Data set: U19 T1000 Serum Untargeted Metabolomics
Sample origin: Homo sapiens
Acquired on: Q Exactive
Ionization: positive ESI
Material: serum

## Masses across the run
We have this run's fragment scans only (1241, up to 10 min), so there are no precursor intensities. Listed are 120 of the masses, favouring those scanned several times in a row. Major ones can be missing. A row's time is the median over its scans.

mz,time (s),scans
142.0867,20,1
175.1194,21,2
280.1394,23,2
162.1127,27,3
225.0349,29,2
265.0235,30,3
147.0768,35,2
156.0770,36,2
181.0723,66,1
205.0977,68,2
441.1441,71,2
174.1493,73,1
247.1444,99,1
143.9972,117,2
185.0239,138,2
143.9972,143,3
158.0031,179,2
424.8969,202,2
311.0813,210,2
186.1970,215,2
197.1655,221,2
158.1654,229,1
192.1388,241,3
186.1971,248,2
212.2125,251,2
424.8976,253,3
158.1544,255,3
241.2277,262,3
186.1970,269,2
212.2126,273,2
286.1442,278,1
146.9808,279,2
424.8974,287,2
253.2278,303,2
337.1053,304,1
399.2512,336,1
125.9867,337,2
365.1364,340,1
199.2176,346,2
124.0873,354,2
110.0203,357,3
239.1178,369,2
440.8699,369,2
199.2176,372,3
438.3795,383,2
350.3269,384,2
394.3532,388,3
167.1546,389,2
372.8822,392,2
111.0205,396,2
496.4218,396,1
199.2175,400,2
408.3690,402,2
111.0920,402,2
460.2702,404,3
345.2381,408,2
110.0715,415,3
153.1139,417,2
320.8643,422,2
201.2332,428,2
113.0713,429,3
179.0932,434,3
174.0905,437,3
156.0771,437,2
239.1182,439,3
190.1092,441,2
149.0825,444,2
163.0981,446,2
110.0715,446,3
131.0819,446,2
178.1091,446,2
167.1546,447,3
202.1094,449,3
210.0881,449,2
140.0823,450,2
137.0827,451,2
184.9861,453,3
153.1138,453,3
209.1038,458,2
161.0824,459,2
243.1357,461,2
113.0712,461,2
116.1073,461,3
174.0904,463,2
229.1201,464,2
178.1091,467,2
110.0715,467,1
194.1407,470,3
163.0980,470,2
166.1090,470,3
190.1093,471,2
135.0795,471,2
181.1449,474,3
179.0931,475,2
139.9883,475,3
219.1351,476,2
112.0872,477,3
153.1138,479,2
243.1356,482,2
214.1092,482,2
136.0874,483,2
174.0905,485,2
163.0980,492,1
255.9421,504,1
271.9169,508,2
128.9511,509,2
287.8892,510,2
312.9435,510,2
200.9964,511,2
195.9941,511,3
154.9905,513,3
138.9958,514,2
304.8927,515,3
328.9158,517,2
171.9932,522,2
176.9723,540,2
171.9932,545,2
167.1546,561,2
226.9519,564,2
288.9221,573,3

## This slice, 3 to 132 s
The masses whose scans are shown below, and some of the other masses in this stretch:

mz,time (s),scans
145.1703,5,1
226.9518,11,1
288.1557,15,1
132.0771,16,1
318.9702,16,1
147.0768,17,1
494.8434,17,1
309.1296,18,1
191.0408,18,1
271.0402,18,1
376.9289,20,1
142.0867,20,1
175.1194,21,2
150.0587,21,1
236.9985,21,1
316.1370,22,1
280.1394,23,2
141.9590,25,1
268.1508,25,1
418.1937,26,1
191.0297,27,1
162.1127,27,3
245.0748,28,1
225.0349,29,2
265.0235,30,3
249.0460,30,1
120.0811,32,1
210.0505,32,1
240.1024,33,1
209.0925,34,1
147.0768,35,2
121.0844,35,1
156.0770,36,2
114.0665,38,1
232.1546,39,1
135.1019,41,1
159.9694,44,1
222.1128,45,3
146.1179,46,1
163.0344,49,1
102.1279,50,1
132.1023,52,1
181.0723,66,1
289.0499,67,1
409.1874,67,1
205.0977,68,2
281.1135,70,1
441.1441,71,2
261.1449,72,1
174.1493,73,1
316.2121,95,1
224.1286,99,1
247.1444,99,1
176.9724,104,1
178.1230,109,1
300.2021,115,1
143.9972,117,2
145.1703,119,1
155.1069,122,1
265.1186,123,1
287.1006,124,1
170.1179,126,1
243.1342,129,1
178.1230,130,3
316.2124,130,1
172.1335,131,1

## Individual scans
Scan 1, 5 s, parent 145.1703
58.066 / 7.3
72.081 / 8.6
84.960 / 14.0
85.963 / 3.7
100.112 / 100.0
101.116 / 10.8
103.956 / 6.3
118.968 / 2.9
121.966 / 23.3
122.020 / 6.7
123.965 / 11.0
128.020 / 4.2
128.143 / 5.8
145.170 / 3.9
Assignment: C8H21N2+; most likely C8H20N2 as [M+H]+. No structure assigned. (p = 0.91). Likely class: Organonitrogen compounds.
Structure candidates for C8H20N2 [M+H]+, most likely first:
- N,N'-diethylbutane-1,4-diamine, CCNCCCCNCC: 32%
- other: 68%
Fragment ions:
- 145.170 C8H21N2+ (precursor)
- 128.143 C8H18N+ (NH3 lost)
- 100.112 C6H14N+ (C2H7N lost)
- 72.081 C4H10N+ (C4H11N lost)
- 58.066 C3H8N+ (C5H13N lost)

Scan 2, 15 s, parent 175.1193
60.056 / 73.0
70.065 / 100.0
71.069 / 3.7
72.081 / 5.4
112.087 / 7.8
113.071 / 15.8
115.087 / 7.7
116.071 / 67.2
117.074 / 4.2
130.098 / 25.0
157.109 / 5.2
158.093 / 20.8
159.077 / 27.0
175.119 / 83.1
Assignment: Neutral formula C6H14N4O2 ([M+H]+); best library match Arginine, SMILES N=C(N)NCCCC(N)C(=O)O. (Organic acids and derivatives / Carboxylic acids and derivatives).
Fragment ions:
- 175.119 C6H15N4O2+ (precursor)
- 158.093 C6H12N3O2+ (NH3 lost)
- 157.109 C6H13N4O+ (H2O lost)
- 130.098 C5H12N3O+ (CH3NO lost)
- 116.071 C5H10NO2+ from *CCCC(N)C(=O)O
- 115.087 C5H11N2O+ (CH4N2O lost)
- 113.071 C5H9N2O+ (CH6N2O lost)
- 112.087 C5H10N3+ (CH5NO2 lost)
- 72.081 C4H10N+ (C2H5N3O2 lost)
- 70.065 C4H8N+ (C2H7N3O2 lost)

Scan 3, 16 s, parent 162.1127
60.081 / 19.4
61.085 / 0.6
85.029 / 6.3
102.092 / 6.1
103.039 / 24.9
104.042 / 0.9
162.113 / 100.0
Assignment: Ion formula C7H16NO3+; adduct and structure open. (p = 1.00).
Fragment ions:
- 162.113 C7H16NO3+ (precursor)
- 103.039 C4H7O3+ (C3H9N lost)
- 102.092 C5H12NO+ (C2H4O2 lost)
- 85.029 C4H5O2+
- 60.081 C3H10N+ (C4H6O3 lost)

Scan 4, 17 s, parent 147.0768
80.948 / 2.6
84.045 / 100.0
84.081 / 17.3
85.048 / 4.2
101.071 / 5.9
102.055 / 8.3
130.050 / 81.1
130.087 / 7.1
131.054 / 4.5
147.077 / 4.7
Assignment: Putatively Glutamine (C5H10N2O3, [M+H]+): NC(=O)CCC(N)C(=O)O. Belongs to Organic acids and derivatives > Carboxylic acids and derivatives.
Fragment ions:
- 147.077 C5H11N2O3+ (precursor)
- 130.050 C5H8NO3+ (NH3 lost)
- 102.055 C4H8NO2+ (CH3NO lost)
- 101.071 C4H9N2O+ (CH2O2 lost)
- 84.045 C4H6NO+ (CH5NO2 lost)

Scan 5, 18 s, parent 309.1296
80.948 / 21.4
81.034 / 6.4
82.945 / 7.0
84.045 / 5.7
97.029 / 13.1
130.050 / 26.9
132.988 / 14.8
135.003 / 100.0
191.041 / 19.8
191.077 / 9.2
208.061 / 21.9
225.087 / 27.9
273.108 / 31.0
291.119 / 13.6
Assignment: C11H21N2O8+; most likely C11H20N2O8 as [M+H]+. No structure assigned. (p = 0.96).
Structure candidates for C11H20N2O8 [M+H]+, most likely first:
- NC(=O)CCC(NCC(=O)C(O)C(O)C(O)CO)C(=O)O: 23%
- other: 77%
Fragment ions:
- 291.119 C11H19N2O7+ (H2O lost)
- 273.108 C11H17N2O6+ (2 H2O lost)
- 225.087 C10H13N2O4+
- 208.061 C10H10NO4+
- 135.003 C2H3N2O5+ (C9H18O3 lost)
- 132.988 C2HN2O5+ (C9H20O3 lost)
- 130.050 C5H8NO3+ (C6H13NO5 lost)
- 97.029 C5H5O2+
- 84.045 C4H6NO+
- 81.034 C5H5O+

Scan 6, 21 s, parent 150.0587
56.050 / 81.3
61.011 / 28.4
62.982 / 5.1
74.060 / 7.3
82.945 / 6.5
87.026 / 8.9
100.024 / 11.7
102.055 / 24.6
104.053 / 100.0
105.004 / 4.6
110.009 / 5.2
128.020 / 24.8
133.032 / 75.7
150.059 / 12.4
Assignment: C5H11NO2S, seen as [M+H]+. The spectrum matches Methionine, O=C(O)C(N)CCSC (MSI level 2). Compound class: Carboxylic acids and derivatives.
Fragment ions:
- 150.059 C5H12NO2S+ (precursor)
- 133.032 C5H9O2S+ (NH3 lost)
- 104.053 C4H10NS+ (CH2O2 lost)
- 102.055 C4H8NO2+ (CH4S lost)
- 87.026 C4H7S+ (CH5NO2 lost)
- 74.060 C3H8NO+ (C2H4OS lost)
- 61.011 C2H5S+ (C3H7NO2 lost)
- 56.050 C3H6N+ (C2H6O2S lost)

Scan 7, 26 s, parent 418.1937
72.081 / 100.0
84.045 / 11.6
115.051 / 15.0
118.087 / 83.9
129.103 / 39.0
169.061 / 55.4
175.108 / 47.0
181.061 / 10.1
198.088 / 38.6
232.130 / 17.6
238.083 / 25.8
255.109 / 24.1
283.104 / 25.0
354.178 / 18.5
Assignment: C16H28N5O8+; most likely C16H27N5O8 as [M+H]+. No structure assigned. (p = 1.00). Likely class: Polypeptides.
Structure candidates for C16H27N5O8 [M+H]+, most likely first:
- CC(C)C(NC(=O)CNC(=O)CNC(=O)CNC(=O)C(N)CCC(=O)O)C(=O)O (in silico): 21%
- other: 79%
Fragment ions:
- 354.178 C15H24N5O5+ (CH2O2 + H2O lost)
- 283.104 C11H15N4O5+ (C5H13NO3 lost)
- 238.083 C10H12N3O4+ (C6H16N2O4 lost)
- 232.130 C9H18N3O4+ (C7H10N2O4 lost)
- 198.088 C8H12N3O3+
- 181.061 C8H9N2O3+
- 175.108 C7H15N2O3+
- 169.061 C7H9N2O3+
- 129.103 C6H13N2O+
- 118.087 C5H12NO2+
- 115.051 C4H7N2O2+
- 84.045 C4H6NO+
- 72.081 C4H10N+

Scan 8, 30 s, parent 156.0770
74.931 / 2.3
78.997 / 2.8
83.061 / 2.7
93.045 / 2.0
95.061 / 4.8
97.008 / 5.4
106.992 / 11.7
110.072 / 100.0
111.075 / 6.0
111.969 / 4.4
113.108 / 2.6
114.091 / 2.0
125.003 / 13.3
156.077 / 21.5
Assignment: histidine, NC(Cc1c[nH]cn1)C(=O)O; C6H9N3O2, [M+H]+. No standard was run. (p = 0.94). Likely class: Carboxylic acids and derivatives.
Structure candidates for C6H9N3O2 [M+H]+, most likely first:
- histidine, NC(Cc1c[nH]cn1)C(=O)O: 94%
- other: 6%
Fragment ions:
- 156.077 C6H10N3O2+ (precursor)
- 110.072 C5H8N3+ histidine immonium
- 95.061 C5H7N2+ (CH3NO2 lost)

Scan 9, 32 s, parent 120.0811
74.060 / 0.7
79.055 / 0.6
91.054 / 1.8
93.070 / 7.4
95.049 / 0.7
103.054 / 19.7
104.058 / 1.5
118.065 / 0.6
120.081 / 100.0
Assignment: Ion formula C8H10N+; adduct and structure open. (p = 1.00).
Fragment ions:
- 120.081 C8H10N+ (precursor)
- 103.054 C8H7+ (NH3 lost)
- 93.070 C7H9+ (HCN lost)
- 91.054 C7H7+ (CH3N lost)

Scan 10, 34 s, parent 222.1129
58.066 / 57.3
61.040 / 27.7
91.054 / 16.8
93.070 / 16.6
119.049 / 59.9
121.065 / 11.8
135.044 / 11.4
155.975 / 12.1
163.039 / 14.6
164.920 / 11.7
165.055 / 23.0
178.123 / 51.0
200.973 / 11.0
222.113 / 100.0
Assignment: Ion formula C12H16NO3+; adduct and structure open. (p = 1.00).
Fragment ions:
- 222.113 C12H16NO3+ (precursor)
- 178.123 C11H16NO+ (CO2 lost)
- 165.055 C9H9O3+ (C3H7N lost)
- 163.039 C9H7O3+ (C3H9N lost)
- 135.044 C8H7O2+ (C4H9NO lost)
- 121.065 C8H9O+ (C4H7NO2 lost)
- 119.049 C8H7O+ (C4H9NO2 lost)
- 93.070 C7H9+ (C5H7NO3 lost)
- 91.054 C7H7+ (C5H9NO3 lost)
- 58.066 C3H8N+ (C9H8O3 lost)

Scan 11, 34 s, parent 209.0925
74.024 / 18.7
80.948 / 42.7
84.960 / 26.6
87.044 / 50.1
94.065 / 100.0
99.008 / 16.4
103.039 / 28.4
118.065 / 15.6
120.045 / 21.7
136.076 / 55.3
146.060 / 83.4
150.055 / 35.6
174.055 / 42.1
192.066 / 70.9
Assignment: [M+H]+ of C10H12N2O3. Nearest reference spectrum Kynurenine, c1ccc(C(=O)CC(N)C(=O)O)c(N)c1; the fit is partial, so an isomer is as likely. Class: Organic oxygen compounds / Organooxygen compounds.
Fragment ions:
- 192.066 C10H10NO3+ (NH3 lost)
- 174.055 C10H8NO2+ (H2O + NH3 lost)
- 150.055 C8H8NO2+ (C2H5NO lost)
- 146.060 C9H8NO+ (CH5NO2 lost)
- 136.076 C8H10NO+ (C2H3NO2 lost)
- 120.045 C7H6NO+ (C3H7NO2 lost)
- 118.065 C8H8N+ (C2H5NO3 lost)
- 99.008 C4H3O3+ (C6H10N2 lost)
- 94.065 C6H8N+ (C4H5NO3 lost)
- 74.024 C2H4NO2+ (C8H9NO lost)

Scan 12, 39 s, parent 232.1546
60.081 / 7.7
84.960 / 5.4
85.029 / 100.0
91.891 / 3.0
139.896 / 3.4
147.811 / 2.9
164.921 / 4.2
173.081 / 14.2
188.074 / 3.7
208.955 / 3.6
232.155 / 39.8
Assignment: CAR 4:0, C11H21NO4, [M+H]+; acylcarnitine by its class-specific fragments.
Fragment ions:
- 232.155 C11H22NO4+ (precursor)
- 173.081 C8H13O4+ (C3H9N lost)
- 85.029 C4H5O2+ (C7H17NO2 lost)
- 60.081 C3H10N+ (C8H12O4 lost)

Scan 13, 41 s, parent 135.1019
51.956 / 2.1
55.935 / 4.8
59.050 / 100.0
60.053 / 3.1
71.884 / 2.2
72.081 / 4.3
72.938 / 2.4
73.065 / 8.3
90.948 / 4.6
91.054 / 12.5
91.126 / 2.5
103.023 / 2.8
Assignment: C6H15O3+; most likely C6H14O3 as [M+H]+. No structure assigned. (p = 0.99). Likely class: Organooxygen compounds.
Structure candidates for C6H14O3 [M+H]+, most likely first:
- Diglyme, COCCOCCOC: 44%
- poly(propylene glycol) macromolecule, CC(O)COC(C)CO: 4%
- other: 52%
Fragment ions:
- 73.065 C4H9O+ (C2H6O2 lost)
- 59.050 C3H7O+ (C3H8O2 lost)

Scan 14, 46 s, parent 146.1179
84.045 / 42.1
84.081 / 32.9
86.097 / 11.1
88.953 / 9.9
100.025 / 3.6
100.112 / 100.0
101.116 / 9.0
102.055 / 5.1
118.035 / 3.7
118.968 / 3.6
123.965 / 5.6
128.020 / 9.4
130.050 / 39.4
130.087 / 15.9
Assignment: Ion formula C7H16NO2+; adduct and structure open. (p = 1.00). Likely class: Carboxylic acids and derivatives.
Fragment ions:
- 130.087 C6H12NO2+ (CH4 lost)
- 102.055 C4H8NO2+ (C3H8 lost)
- 100.112 C6H14N+ (CH2O2 lost)
- 86.097 C5H12N+ (C2H4O2 lost)
- 84.081 C5H10N+ (C2H6O2 lost)
- 84.045 C4H6NO+

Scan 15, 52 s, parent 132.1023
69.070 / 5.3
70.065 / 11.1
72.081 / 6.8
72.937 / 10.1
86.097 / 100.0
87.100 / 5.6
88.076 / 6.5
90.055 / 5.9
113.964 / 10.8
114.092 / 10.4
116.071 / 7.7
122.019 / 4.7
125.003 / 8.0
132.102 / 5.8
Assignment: C6H14NO2+; most likely C6H13NO2 as [M+H]+. No structure assigned. (p = 0.97). Likely class: Carboxylic acids and derivatives.
Structure candidates for C6H13NO2 [M+H]+, most likely first:
- Leucine, CC(C)CC(N)C(=O)O: 28%
- Isoleucine, CCC(C)C(N)C(=O)O: 12%
- Norleucine, CCCCC(N)C(=O)O: 5%
- other: 55%
Fragment ions:
- 132.102 C6H14NO2+ (precursor)
- 116.071 C5H10NO2+ (CH4 lost)
- 114.092 C6H12NO+ (H2O lost)
- 90.055 C3H8NO2+ (C3H6 lost)
- 88.076 C4H10NO+ (C2H4O lost)
- 86.097 C5H12N+ (CH2O2 lost)
- 72.081 C4H10N+ (C2H4O2 lost)
- 70.065 C4H8N+ (C2H6O2 lost)
- 69.070 C5H9+ (CH5NO2 lost)

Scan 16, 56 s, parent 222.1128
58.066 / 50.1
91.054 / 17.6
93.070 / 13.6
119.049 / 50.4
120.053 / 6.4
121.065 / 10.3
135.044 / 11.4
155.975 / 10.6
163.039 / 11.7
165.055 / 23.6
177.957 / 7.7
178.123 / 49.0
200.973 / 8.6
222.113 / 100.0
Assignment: Ion formula C12H16NO3+; adduct and structure open. (p = 1.00).
Fragment ions:
- 222.113 C12H16NO3+ (precursor)
- 178.123 C11H16NO+ (CO2 lost)
- 165.055 C9H9O3+ (C3H7N lost)
- 163.039 C9H7O3+ (C3H9N lost)
- 135.044 C8H7O2+ (C4H9NO lost)
- 121.065 C8H9O+ (C4H7NO2 lost)
- 119.049 C8H7O+ (C4H9NO2 lost)
- 93.070 C7H9+ (C5H7NO3 lost)
- 91.054 C7H7+ (C5H9NO3 lost)
- 58.066 C3H8N+ (C9H8O3 lost)

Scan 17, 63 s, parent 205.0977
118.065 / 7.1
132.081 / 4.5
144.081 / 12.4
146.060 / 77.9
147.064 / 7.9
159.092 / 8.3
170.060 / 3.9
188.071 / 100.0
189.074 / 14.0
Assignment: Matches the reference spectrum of Tryptophan. Formula C11H12N2O2, ion [M+H]+, structure NC(Cc1c[nH]c2ccccc12)C(=O)O. Alternative with the same formula: O=C(O)CNCc1c[nH]c2ccccc12. (Indoles and derivatives).
Fragment ions:
- 188.071 C11H10NO2+ (NH3 lost)
- 170.060 C11H8NO+ (H2O + NH3 lost)
- 159.092 C10H11N2+ (CH2O2 lost)
- 146.060 C9H8NO+ (C2H5NO lost)
- 144.081 C10H10N+ (CH3NO2 lost)
- 132.081 C9H10N+ (C2H3NO2 lost)
- 118.065 C8H8N+ (C3H5NO2 lost)

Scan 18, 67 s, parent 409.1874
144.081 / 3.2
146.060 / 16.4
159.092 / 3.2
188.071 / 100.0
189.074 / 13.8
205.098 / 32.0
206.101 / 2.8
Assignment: Elutes with scan 17, and together they fit one molecule, C11H12N2O2, as [M+H]+ there and [2M+H]+ here. So this ion is probably C22H25N4O4+.
Fragment ions:
- 205.098 C11H13N2O2+
- 188.071 C11H10NO2+
- 146.060 C9H8NO+

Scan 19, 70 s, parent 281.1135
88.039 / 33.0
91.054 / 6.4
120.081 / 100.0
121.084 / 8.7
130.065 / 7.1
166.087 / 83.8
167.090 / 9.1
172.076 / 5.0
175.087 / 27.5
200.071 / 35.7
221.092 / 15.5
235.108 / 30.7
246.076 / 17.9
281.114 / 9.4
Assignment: [M+H]+, C13H16N2O5, NC(CC(=O)O)C(=O)NC(Cc1ccccc1)C(=O)O, Asp-Phe [level 2]. Compound class: Carboxylic acids and derivatives.
Fragment ions:
- 281.114 C13H17N2O5+ (precursor)
- 246.076 C13H12NO4+ (H2O + NH3 lost)
- 235.108 C12H15N2O3+ (CH2O2 lost)
- 221.092 C11H13N2O3+ from *C(N)C(=O)NC(Cc1ccccc1)C(=O)O
- 200.071 C12H10NO2+
- 175.087 C10H11N2O+ (C3H6O4 lost)
- 172.076 C11H10NO+ (C2H7NO4 lost)
- 166.087 C9H12NO2+ from *NC(Cc1ccccc1)C(=O)O
- 130.065 C9H8N+ (C4H9NO5 lost)
- 120.081 C8H10N+ phenylalanine immonium
- 91.054 C7H7+ benzyl/tropylium
- 88.039 C3H6NO2+ (C10H11NO3 lost)

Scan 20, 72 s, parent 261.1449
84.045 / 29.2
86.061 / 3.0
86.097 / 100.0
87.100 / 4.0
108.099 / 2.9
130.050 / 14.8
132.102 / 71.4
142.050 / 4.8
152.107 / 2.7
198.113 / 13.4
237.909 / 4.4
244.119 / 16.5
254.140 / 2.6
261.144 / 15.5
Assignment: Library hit: gamma-Glutamylleucine; C11H20N2O5; [M+H]+; CC(C)CC(NC(=O)CCC(N)C(=O)O)C(=O)O. Isomers are not excluded. (Organic acids and derivatives > Carboxylic acids and derivatives).
Fragment ions:
- 261.144 C11H21N2O5+ (precursor)
- 244.119 C11H18NO5+ (NH3 lost)
- 198.113 C10H16NO3+ (CH5NO2 lost)
- 152.107 C9H14NO+ (C2H7NO4 lost)
- 142.050 C6H8NO3+ (C5H13NO2 lost)
- 132.102 C6H14NO2+ (C5H7NO3 lost)
- 130.050 C5H8NO3+ (C6H13NO2 lost)
- 86.097 C5H12N+ (C6H9NO5 lost)
- 86.061 C4H8NO+ (C7H13NO4 lost)
- 84.045 C4H6NO+ (C7H15NO4 lost)

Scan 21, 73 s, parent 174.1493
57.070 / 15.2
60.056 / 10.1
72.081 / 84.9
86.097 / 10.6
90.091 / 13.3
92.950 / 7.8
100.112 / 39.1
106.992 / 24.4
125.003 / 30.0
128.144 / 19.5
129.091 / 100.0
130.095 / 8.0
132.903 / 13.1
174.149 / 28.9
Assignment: C9H20NO2+; most likely C9H19NO2 as [M+H]+. No structure assigned. (p = 0.98).
Structure candidates for C9H19NO2 [M+H]+, most likely first:
- 2-(dimethylamino)ethyl 3-methylbutanoate, CC(C)CC(=O)OCCN(C)C: 9%
- 2-(dimethylamino)ethyl 2-methylbutanoate, CCC(C)C(=O)OCCN(C)C: 5%
- 2-(ethylamino)ethyl 3-methylbutanoate, CCNCCOC(=O)CC(C)C: 4%
- 1-(dimethylamino)ethyl pentanoate, CCCCC(=O)OC(C)N(C)C: 4%
- other: 78%
Fragment ions:
- 174.149 C9H20NO2+ (precursor)
- 129.091 C7H13O2+ (C2H7N lost)
- 128.144 C8H18N+ (CH2O2 lost)
- 100.112 C6H14N+ (C3H6O2 lost)
- 90.091 C4H12NO+ (C5H8O lost)
- 86.097 C5H12N+ (C4H8O2 lost)
- 72.081 C4H10N+ (C5H10O2 lost)
- 57.070 C4H9+ (C5H11NO2 lost)

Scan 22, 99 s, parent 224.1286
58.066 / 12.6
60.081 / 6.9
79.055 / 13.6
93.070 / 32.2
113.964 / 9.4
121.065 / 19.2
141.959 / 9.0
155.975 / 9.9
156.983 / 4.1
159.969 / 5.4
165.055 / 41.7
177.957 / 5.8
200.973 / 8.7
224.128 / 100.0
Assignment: Ion formula C12H18NO3+; adduct and structure open. (p = 1.00).
Fragment ions:
- 224.128 C12H18NO3+ (precursor)
- 165.055 C9H9O3+ (C3H9N lost)
- 121.065 C8H9O+ (C4H9NO2 lost)
- 93.070 C7H9+ (C5H9NO3 lost)
- 79.055 C6H7+ (C6H11NO3 lost)
- 60.081 C3H10N+ (C9H8O3 lost)
- 58.066 C3H8N+ (C9H10O3 lost)

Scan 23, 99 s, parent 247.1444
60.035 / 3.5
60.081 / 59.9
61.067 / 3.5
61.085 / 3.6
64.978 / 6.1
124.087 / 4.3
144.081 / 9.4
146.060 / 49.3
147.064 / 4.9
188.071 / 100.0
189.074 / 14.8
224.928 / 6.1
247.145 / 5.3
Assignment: Neutral formula C14H18N2O2 ([M+H]+); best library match Hypaphorine, SMILES C[N+](C)(C)C(Cc1c[nH]c2ccccc12)C(=O)[O-]. (Organic acids and derivatives > Carboxylic acids and derivatives).
Fragment ions:
- 247.145 C14H19N2O2+ (precursor)
- 188.071 C11H10NO2+ (C3H9N lost)
- 146.060 C9H8NO+ (C5H11NO lost)
- 144.081 C10H10N+ (C4H9NO2 lost)
- 60.081 C3H10N+ protonated trimethylamine

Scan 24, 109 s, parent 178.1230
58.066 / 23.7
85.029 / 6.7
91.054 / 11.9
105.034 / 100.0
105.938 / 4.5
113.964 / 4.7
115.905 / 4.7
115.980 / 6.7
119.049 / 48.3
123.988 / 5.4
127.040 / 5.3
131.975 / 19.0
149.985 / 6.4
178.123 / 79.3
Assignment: Ion formula C11H16NO+; adduct and structure open. (p = 1.00).
Fragment ions:
- 178.123 C11H16NO+ (precursor)
- 119.049 C8H7O+ (C3H9N lost)
- 105.034 C7H5O+ (C4H11N lost)
- 91.054 C7H7+ (C4H9NO lost)
- 58.066 C3H8N+ (C8H8O lost)

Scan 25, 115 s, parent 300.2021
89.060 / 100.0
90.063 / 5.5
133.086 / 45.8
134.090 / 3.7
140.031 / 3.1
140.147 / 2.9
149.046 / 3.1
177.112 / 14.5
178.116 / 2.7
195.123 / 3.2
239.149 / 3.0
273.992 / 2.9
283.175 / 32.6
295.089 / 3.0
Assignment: Hexaethylene glycol, OCCOCCOCCOCCOCCOCCO; C12H26O7, [M+NH4]+. No standard was run. (p = 0.93). Likely class: Organooxygen compounds.
Structure candidates for C12H26O7 [M+NH4]+, most likely first:
- Hexaethylene glycol, OCCOCCOCCOCCOCCOCCO: 93%
- other: 7%
Fragment ions:
- 283.175 C12H27O7+ (NH3 lost)
- 133.086 C6H13O3+ from *CCOCCOCCO
- 89.060 C4H9O2+ from *CCOCCO

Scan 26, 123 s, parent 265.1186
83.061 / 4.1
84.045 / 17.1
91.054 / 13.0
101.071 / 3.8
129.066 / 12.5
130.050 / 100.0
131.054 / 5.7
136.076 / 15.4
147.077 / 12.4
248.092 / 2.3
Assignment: Neutral formula C13H16N2O4 ([M+H]+); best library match Phenylacetylglutamine, SMILES C(CC(NC(=O)Cc1ccccc1)C(=O)O)C(N)=O. Compound class: Organic acids and derivatives > Carboxylic acids and derivatives.
Fragment ions:
- 248.092 C13H14NO4+ (NH3 lost)
- 147.077 C5H11N2O3+ from *NC(CCC(N)=O)C(=O)O
- 136.076 C8H10NO+ from *NC(=O)Cc1ccccc1
- 130.050 C5H8NO3+ from *C(CCC(N)=O)C(=O)O
- 129.066 C5H9N2O2+ (C8H8O2 lost)
- 101.071 C4H9N2O+ (C9H8O3 lost)
- 91.054 C7H7+ benzyl/tropylium
- 84.045 C4H6NO+ (C9H11NO3 lost)
- 83.061 C4H7N2+ (C9H10O4 lost)

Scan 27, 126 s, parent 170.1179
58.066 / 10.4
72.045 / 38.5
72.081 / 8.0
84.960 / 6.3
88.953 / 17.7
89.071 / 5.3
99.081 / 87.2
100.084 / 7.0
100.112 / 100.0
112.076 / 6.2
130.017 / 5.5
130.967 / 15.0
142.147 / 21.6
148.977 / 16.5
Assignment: C9H16NO2+; most likely C9H15NO2 as [M+H]+. No structure assigned. (p = 0.92).
Structure candidates for C9H15NO2 [M+H]+, most likely first:
- Diacetone acrylamide, C=CC(=O)NC(C)(C)CC(C)=O: 24%
- N-prop-2-enoylhexanamide, C=CC(=O)NC(=O)CCCCC: 5%
- other: 71%
Fragment ions:
- 112.076 C6H10NO+ (C3H6O lost)
- 100.112 C6H14N+ (C3H2O2 lost)
- 99.081 C6H11O+ (C3H5NO lost)
- 72.081 C4H10N+ (C5H6O2 lost)
- 72.045 C3H6NO+ (C6H10O lost)
- 58.066 C3H8N+ (C6H8O2 lost)

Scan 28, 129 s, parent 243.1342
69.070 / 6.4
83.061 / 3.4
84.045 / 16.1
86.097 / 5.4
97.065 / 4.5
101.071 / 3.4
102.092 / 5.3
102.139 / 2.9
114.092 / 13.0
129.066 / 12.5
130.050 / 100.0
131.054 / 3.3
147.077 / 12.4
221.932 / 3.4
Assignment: C11H19N2O4+; most likely C11H18N2O4 as [M+H]+. No structure assigned. (p = 0.73). Likely class: Carboxylic acids and derivatives.
Fragment ions:
- 147.077 C5H11N2O3+ (C6H8O lost)
- 130.050 C5H8NO3+ (C6H11NO lost)
- 129.066 C5H9N2O2+ (C6H10O2 lost)
- 114.092 C6H12NO+ (C5H7NO3 lost)
- 102.092 C5H12NO+ (C6H7NO3 lost)
- 97.065 C6H9O+ (C5H10N2O3 lost)
- 86.097 C5H12N+ (C6H7NO4 lost)
- 84.045 C4H6NO+ (C7H13NO3 lost)
- 69.070 C5H9+ (C6H10N2O4 lost)

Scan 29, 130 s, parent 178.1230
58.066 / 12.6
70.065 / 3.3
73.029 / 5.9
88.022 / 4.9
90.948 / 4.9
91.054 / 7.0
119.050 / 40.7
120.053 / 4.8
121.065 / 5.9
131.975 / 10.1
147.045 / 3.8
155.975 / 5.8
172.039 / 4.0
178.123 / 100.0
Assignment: Ion formula C11H16NO+; adduct and structure open. (p = 1.00).
Fragment ions:
- 178.123 C11H16NO+ (precursor)
- 121.065 C8H9O+ (C3H7N lost)
- 119.050 C8H7O+ (C3H9N lost)
- 91.054 C7H7+ (C4H9NO lost)
- 70.065 C4H8N+ (C7H8O lost)
- 58.066 C3H8N+ (C8H8O lost)

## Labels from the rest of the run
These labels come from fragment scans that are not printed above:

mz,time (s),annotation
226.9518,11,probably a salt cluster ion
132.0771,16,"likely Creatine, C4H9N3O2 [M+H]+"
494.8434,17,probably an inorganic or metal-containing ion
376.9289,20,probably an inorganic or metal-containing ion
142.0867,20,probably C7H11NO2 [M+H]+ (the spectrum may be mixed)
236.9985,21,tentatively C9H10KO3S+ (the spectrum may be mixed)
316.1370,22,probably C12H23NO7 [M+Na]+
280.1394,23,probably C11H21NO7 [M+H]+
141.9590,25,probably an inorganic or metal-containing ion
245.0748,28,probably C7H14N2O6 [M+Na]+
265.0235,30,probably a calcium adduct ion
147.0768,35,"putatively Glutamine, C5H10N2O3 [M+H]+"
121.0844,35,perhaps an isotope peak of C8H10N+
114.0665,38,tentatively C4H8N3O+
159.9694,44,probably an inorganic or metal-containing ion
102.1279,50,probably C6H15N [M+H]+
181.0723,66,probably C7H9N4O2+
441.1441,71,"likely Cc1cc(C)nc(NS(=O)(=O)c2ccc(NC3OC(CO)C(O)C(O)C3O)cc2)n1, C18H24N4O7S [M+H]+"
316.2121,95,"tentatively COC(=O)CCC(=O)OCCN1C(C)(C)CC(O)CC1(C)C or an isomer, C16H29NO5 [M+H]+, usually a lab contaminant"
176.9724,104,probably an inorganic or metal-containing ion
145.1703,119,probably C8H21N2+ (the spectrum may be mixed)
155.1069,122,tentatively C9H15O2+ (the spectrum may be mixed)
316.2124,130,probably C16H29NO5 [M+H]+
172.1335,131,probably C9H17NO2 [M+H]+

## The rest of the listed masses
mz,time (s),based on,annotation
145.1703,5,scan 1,probably C8H20N2 [M+H]+
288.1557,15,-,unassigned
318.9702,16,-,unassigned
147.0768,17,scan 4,"putatively Glutamine, C5H10N2O3 [M+H]+"
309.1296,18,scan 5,probably C11H20N2O8 [M+H]+
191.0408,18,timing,probably [M+2Na-H]+ of the molecule that gives 147.0768 (putatively Glutamine)
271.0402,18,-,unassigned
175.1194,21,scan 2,"putatively Arginine, C6H14N4O2 [M+H]+"
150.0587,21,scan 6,"putatively Methionine, C5H11NO2S [M+H]+"
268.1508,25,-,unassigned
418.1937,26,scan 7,probably C16H27N5O8 [M+H]+
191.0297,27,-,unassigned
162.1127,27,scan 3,C7H16NO3+
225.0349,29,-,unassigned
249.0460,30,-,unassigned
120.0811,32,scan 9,C8H10N+
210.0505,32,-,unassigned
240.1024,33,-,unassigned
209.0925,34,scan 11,"tentatively Kynurenine or an isomer, C10H12N2O3 [M+H]+"
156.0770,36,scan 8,"histidine, C6H9N3O2 [M+H]+"
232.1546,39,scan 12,"CAR 4:0, C11H21NO4 [M+H]+"
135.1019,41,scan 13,probably C6H14O3 [M+H]+
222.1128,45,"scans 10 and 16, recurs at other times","C12H16NO3+ (perhaps background, or a peak's tail)"
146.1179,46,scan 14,C7H16NO2+
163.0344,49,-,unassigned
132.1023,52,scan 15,probably C6H13NO2 [M+H]+
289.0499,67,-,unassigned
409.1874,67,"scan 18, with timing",probably [2M+H]+ of the molecule that gives 205.0977 (putatively Tryptophan or an isomer)
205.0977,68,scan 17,"putatively Tryptophan or an isomer, C11H12N2O2 [M+H]+"
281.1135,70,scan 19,"putatively Asp-Phe, C13H16N2O5 [M+H]+"
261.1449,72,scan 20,"putatively gamma-Glutamylleucine or an isomer, C11H20N2O5 [M+H]+"
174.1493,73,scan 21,probably C9H19NO2 [M+H]+
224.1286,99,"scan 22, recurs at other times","C12H18NO3+ (perhaps background, or a peak's tail)"
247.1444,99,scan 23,"putatively Hypaphorine, C14H18N2O2 [M+H]+"
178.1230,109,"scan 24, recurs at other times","C11H16NO+ (perhaps background, or a peak's tail)"
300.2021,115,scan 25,"Hexaethylene glycol, C12H26O7 [M+NH4]+, usually a lab contaminant"
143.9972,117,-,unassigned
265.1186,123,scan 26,"putatively Phenylacetylglutamine, C13H16N2O4 [M+H]+"
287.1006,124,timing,probably [M+Na]+ of the molecule that gives 265.1186 (putatively Phenylacetylglutamine)
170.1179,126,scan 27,probably C9H15NO2 [M+H]+
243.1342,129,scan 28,probably C11H18N2O4 [M+H]+
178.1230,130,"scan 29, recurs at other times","C11H16NO+ (perhaps background, or a peak's tail)"

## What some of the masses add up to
- At 17 s, 2 masses probably come from one molecule, putatively Glutamine (C5H10N2O3): 147.0768 [M+H]+ and 191.0408 [M+2Na-H]+.
- At 68 s, 2 masses probably come from one molecule, putatively Tryptophan or an isomer (C11H12N2O2): 205.0977 [M+H]+ and 409.1874 [2M+H]+.
- At 123 s, 2 masses probably come from one molecule, putatively Phenylacetylglutamine (C13H16N2O4): 265.1186 [M+H]+ and 287.1006 [M+Na]+.